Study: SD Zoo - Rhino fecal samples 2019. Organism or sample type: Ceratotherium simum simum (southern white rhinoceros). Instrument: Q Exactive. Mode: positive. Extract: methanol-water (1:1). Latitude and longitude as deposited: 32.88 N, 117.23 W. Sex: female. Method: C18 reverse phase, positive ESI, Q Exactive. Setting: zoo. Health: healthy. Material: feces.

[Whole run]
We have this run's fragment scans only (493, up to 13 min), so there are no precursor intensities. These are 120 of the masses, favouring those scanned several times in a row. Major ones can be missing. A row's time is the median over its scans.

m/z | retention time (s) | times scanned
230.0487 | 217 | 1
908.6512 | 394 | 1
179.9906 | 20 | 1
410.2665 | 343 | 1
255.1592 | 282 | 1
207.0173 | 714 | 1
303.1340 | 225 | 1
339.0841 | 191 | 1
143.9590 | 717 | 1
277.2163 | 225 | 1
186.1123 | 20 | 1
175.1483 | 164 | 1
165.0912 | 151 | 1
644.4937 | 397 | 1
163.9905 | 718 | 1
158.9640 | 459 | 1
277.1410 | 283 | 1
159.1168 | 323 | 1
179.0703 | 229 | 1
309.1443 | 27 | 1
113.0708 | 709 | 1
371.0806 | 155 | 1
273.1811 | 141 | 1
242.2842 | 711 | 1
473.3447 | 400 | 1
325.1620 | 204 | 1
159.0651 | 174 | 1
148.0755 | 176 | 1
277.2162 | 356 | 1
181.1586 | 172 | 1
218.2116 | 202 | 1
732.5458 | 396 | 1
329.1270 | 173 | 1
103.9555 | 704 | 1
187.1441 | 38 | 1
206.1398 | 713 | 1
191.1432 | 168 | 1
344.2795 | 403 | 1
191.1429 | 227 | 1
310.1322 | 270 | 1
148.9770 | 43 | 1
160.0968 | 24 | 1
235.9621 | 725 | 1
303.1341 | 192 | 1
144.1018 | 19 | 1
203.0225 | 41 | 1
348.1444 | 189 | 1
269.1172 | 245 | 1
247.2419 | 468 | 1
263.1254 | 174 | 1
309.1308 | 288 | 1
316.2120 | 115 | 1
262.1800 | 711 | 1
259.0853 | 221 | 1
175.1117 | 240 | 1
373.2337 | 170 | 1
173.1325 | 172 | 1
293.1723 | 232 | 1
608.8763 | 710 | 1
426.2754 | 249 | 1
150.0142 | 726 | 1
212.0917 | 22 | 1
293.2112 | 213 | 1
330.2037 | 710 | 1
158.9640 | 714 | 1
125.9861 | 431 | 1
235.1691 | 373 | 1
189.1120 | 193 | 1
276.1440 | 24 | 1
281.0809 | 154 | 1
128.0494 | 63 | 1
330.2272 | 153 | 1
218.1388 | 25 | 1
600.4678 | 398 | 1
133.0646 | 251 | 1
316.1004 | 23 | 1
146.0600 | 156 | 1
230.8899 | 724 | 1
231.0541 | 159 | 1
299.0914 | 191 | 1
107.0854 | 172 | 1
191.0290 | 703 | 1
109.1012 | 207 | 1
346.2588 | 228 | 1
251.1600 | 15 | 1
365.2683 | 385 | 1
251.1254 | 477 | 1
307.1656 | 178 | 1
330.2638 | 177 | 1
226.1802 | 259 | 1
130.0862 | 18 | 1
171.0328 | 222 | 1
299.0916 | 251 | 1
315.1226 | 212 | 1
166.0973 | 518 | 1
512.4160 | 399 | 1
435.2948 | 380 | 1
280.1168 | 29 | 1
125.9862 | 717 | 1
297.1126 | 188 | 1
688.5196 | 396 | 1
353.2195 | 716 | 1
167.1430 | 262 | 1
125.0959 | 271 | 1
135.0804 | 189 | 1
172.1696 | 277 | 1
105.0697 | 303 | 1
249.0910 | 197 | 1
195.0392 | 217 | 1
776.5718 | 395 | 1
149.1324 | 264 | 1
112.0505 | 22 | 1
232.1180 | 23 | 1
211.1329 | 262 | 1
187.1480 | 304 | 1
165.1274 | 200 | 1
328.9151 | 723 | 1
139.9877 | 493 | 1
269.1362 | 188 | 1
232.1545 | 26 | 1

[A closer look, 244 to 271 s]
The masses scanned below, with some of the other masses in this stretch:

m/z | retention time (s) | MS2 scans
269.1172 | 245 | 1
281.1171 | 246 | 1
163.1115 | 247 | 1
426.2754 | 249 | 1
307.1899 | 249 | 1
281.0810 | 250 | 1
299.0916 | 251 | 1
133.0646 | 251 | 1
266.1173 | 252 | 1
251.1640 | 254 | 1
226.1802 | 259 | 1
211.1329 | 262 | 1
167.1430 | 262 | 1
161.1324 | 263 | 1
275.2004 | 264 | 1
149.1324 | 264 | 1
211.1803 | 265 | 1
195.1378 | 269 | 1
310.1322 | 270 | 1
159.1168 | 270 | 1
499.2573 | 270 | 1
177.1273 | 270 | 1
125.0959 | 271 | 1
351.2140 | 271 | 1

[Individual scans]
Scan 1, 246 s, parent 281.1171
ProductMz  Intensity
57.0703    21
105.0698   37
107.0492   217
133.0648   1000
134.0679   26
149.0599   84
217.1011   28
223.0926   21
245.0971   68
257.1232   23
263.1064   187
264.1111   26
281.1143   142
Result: Ion formula C18H17O3+; adduct and structure open.
Peaks: 107.0492 = C7H7O+ loss of C11H10O2; 133.0648 = C9H9O+ loss of C9H8O2; 149.0599 = C9H9O2+ loss of C9H8O; 245.0971 = C18H13O+ loss of 2 H2O; 263.1064 = C18H15O2+ loss of H2O; 281.1143 = C18H17O3+ (precursor)

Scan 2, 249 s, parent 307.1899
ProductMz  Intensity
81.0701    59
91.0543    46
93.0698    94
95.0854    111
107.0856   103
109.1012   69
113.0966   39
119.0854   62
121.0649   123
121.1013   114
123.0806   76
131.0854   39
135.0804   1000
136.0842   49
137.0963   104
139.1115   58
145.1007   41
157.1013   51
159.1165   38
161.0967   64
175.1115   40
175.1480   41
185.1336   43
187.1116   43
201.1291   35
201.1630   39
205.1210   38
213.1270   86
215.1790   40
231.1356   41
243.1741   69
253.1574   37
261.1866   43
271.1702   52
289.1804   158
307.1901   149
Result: Ion formula C18H27O4+; adduct and structure open.
Peaks: 81.0701 = C6H9+; 91.0543 = C7H7+; 93.0698 = C7H9+; 95.0854 = C7H11+; 107.0856 = C8H11+; 109.1012 = C8H13+ loss of C10H14O4; 119.0854 = C9H11+ loss of C9H16O4; 121.0649 = C8H9O+ loss of C10H18O3; 121.1013 = C9H13+ loss of C9H14O4; 123.0806 = C8H11O+ loss of C10H16O3; 135.0804 = C9H11O+ loss of C9H16O3; 137.0963 = C9H13O+ loss of C9H14O3; 139.1115 = C9H15O+ loss of C9H12O3; 145.1007 = C11H13+ loss of C7H14O4; 157.1013 = C12H13+ loss of C6H14O4; 161.0967 = C11H13O+ loss of C7H14O3; 175.1115 = C12H15O+ loss of C6H12O3; 175.1480 = C13H19+ loss of C5H8O4; 187.1116 = C13H15O+ loss of C5H12O3; 213.1270 = C15H17O+; 215.1790 = C16H23+ loss of C2H4O4; 243.1741 = C17H23O+ loss of CH2O2 + H2O; 271.1702 = C18H23O2+ loss of 2 H2O; 289.1804 = C18H25O3+ loss of H2O; 307.1901 = C18H27O4+ (precursor)

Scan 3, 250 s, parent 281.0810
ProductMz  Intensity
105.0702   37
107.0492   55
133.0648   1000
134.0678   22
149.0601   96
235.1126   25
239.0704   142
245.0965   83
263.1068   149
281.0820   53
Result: Ion formula C17H13O4+; adduct and structure open.
Peaks: 107.0492 = C7H7O+ loss of C10H6O3; 133.0648 = C9H9O+ loss of C8H4O3; 149.0601 = C9H9O2+ loss of C8H4O2; 239.0704 = C15H11O3+ loss of C2H2O; 281.0820 = C17H13O4+ (precursor)

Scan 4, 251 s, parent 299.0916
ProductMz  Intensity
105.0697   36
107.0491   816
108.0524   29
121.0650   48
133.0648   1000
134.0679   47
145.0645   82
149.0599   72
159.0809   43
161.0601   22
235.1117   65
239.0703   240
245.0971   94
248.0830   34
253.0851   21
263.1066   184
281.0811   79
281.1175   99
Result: Ion formula C17H15O5+; adduct and structure open.
Peaks: 107.0491 = C7H7O+ loss of C10H8O4; 121.0650 = C8H9O+ loss of C9H6O4; 133.0648 = C9H9O+ loss of C8H6O4; 145.0645 = C10H9O+ loss of C7H6O4; 149.0599 = C9H9O2+ loss of C8H6O3; 159.0809 = C11H11O+ loss of C6H4O4; 239.0703 = C15H11O3+ loss of C2H4O2; 281.0811 = C17H13O4+ loss of H2O

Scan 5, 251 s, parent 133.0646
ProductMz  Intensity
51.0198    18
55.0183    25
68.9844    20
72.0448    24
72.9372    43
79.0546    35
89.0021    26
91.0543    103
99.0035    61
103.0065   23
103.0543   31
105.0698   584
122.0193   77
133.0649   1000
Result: Ion formula C9H9O+; adduct and structure open.
Peaks: 55.0183 = C3H3O+ loss of C6H6; 79.0546 = C6H7+ loss of C3H2O; 91.0543 = C7H7+ loss of C2H2O; 103.0543 = C8H7+ loss of CH2O; 105.0698 = C8H9+ loss of CO; 133.0649 = C9H9O+ (precursor)

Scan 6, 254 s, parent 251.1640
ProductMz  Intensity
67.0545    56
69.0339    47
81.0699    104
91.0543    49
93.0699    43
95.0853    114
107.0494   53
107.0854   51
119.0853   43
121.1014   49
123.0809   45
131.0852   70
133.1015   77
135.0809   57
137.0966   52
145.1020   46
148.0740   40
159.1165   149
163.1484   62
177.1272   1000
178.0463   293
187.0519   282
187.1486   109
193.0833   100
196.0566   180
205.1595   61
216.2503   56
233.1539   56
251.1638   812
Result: Ion formula C15H23O3+; adduct and structure open.
Peaks: 67.0545 = C5H7+ loss of C10H16O3; 69.0339 = C4H5O+ loss of C11H18O2; 81.0699 = C6H9+ loss of C9H14O3; 91.0543 = C7H7+ loss of C8H16O3; 93.0699 = C7H9+ loss of C8H14O3; 95.0853 = C7H11+ loss of C8H12O3; 107.0494 = C7H7O+ loss of C8H16O2; 107.0854 = C8H11+ loss of C7H12O3; 119.0853 = C9H11+ loss of C6H12O3; 121.1014 = C9H13+ loss of C6H10O3; 123.0809 = C8H11O+ loss of C7H12O2; 131.0852 = C10H11+ loss of C5H12O3; 133.1015 = C10H13+ loss of C5H10O3; 135.0809 = C9H11O+ loss of C6H12O2; 137.0966 = C9H13O+ loss of C6H10O2; 145.1020 = C11H13+ loss of C4H10O3; 159.1165 = C12H15+ loss of C3H8O3; 163.1484 = C12H19+ loss of C3H4O3; 177.1272 = C12H17O+ loss of C3H6O2; 187.1486 = C14H19+ loss of CH2O2 + H2O; 205.1595 = C14H21O+ loss of CH2O2; 233.1539 = C15H21O2+ loss of H2O; 251.1638 = C15H23O3+ (precursor)

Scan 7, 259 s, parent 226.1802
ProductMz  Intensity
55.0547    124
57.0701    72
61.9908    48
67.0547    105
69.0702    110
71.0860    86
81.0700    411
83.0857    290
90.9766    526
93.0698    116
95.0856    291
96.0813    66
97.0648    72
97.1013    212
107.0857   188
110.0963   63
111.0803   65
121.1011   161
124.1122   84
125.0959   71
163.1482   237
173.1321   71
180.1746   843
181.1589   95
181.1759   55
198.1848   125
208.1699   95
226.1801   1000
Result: Ion formula C13H24NO2+; adduct and structure open.
Peaks: 55.0547 = C4H7+ loss of C9H17NO2; 57.0701 = C4H9+ loss of C9H15NO2; 67.0547 = C5H7+ loss of C8H17NO2; 69.0702 = C5H9+ loss of C8H15NO2; 71.0860 = C5H11+ loss of C8H13NO2; 81.0700 = C6H9+ loss of C7H15NO2; 83.0857 = C6H11+ loss of C7H13NO2; 93.0698 = C7H9+ loss of C6H15NO2; 95.0856 = C7H11+ loss of C6H13NO2; 96.0813 = C6H10N+ loss of C7H14O2; 97.0648 = C6H9O+ loss of C7H15NO; 97.1013 = C7H13+ loss of C6H11NO2; 107.0857 = C8H11+ loss of C5H13NO2; 110.0963 = C7H12N+ loss of C6H12O2; 111.0803 = C7H11O+ loss of C6H13NO; 121.1011 = C9H13+ loss of C4H11NO2; 124.1122 = C8H14N+ loss of C5H10O2; 125.0959 = C8H13O+ loss of C5H11NO; 163.1482 = C12H19+ loss of CH5NO2; 173.1321 = C13H17+ loss of 2 H2O + NH3; 180.1746 = C12H22N+ loss of CH2O2; 181.1589 = C12H21O+ loss of CH3NO; 198.1848 = C12H24NO+ loss of CO; 208.1699 = C13H22NO+ loss of H2O; 226.1801 = C13H24NO2+ (precursor)

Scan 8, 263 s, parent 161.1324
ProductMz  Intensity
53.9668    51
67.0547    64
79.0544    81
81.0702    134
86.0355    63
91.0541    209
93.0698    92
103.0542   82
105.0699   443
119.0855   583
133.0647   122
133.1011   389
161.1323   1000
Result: Ion formula C12H17+; adduct and structure open.
Peaks: 67.0547 = C5H7+ loss of C7H10; 79.0544 = C6H7+ loss of C6H10; 81.0702 = C6H9+ loss of C6H8; 91.0541 = C7H7+ loss of C5H10; 93.0698 = C7H9+ loss of C5H8; 103.0542 = C8H7+ loss of C4H10; 105.0699 = C8H9+ loss of C4H8; 119.0855 = C9H11+ loss of C3H6; 133.1011 = C10H13+ loss of C2H4; 161.1323 = C12H17+ (precursor)

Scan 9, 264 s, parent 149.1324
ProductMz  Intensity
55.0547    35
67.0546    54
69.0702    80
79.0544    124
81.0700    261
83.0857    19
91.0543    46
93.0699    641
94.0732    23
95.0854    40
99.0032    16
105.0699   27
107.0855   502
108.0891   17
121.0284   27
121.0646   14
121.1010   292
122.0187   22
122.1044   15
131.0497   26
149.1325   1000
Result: Ion formula C11H17+; adduct and structure open.
Peaks: 55.0547 = C4H7+ loss of C7H10; 67.0546 = C5H7+ loss of C6H10; 69.0702 = C5H9+ loss of C6H8; 79.0544 = C6H7+ loss of C5H10; 81.0700 = C6H9+ loss of C5H8; 91.0543 = C7H7+ loss of C4H10; 93.0699 = C7H9+ loss of C4H8; 95.0854 = C7H11+ loss of C4H6; 105.0699 = C8H9+ loss of C3H8; 107.0855 = C8H11+ loss of C3H6; 121.1010 = C9H13+ loss of C2H4; 149.1325 = C11H17+ (precursor)

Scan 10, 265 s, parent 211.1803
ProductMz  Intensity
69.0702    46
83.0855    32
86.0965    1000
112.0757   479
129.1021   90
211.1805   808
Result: Ion formula C12H23N2O+; adduct and structure open.
Peaks: 69.0702 = C5H9+ loss of C7H14N2O; 86.0965 = C5H12N+ loss of C7H11NO; 112.0757 = C6H10NO+ loss of C6H13N; 129.1021 = C6H13N2O+ loss of C6H10; 211.1805 = C12H23N2O+ (precursor)

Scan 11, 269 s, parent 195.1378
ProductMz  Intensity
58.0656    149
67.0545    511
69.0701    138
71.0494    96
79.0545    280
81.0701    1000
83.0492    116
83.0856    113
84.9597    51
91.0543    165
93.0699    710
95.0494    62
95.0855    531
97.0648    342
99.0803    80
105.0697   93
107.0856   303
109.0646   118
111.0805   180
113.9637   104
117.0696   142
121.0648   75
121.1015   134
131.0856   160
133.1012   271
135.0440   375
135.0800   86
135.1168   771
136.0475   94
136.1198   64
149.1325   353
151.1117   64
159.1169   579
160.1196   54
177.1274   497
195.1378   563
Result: Ion formula C12H19O2+; adduct and structure open.
Peaks: 67.0545 = C5H7+ loss of C7H12O2; 69.0701 = C5H9+ loss of C7H10O2; 71.0494 = C4H7O+ loss of C8H12O; 79.0545 = C6H7+ loss of C6H12O2; 81.0701 = C6H9+ loss of C6H10O2; 83.0492 = C5H7O+ loss of C7H12O; 83.0856 = C6H11+ loss of C6H8O2; 91.0543 = C7H7+ loss of C5H12O2; 93.0699 = C7H9+ loss of C5H10O2; 95.0494 = C6H7O+ loss of C6H12O; 95.0855 = C7H11+ loss of C5H8O2; 97.0648 = C6H9O+ loss of C6H10O; 99.0803 = C6H11O+ loss of C6H8O; 105.0697 = C8H9+ loss of C4H10O2; 107.0856 = C8H11+ loss of C4H8O2; 109.0646 = C7H9O+ loss of C5H10O; 111.0805 = C7H11O+ loss of C5H8O; 117.0696 = C9H9+; 121.0648 = C8H9O+ loss of C4H10O; 121.1015 = C9H13+ loss of C3H6O2; 131.0856 = C10H11+; 133.1012 = C10H13+ loss of C2H6O2; 135.0800 = C9H11O+ loss of C3H8O; 135.1168 = C10H15+ loss of C2H4O2; 149.1325 = C11H17+ loss of CH2O2; 151.1117 = C10H15O+ loss of C2H4O; 159.1169 = C12H15+ loss of 2 H2O; 177.1274 = C12H17O+ loss of H2O; 195.1378 = C12H19O2+ (precursor)

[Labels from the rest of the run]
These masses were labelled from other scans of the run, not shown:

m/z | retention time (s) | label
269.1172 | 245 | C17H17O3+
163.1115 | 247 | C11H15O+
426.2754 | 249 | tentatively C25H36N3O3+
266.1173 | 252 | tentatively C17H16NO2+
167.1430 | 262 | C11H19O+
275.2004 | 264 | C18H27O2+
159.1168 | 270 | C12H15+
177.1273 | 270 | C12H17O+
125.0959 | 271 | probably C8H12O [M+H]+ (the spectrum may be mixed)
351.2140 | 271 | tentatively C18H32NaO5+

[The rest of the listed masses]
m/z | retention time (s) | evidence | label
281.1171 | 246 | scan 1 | C18H17O3+
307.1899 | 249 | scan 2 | C18H27O4+
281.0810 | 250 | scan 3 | C17H13O4+
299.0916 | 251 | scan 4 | C17H15O5+
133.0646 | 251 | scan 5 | C9H9O+
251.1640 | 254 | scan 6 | C15H23O3+
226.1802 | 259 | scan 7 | C13H24NO2+
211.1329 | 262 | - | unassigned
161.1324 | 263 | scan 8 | C12H17+
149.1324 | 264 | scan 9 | C11H17+
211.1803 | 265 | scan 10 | C12H23N2O+
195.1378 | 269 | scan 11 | C12H19O2+
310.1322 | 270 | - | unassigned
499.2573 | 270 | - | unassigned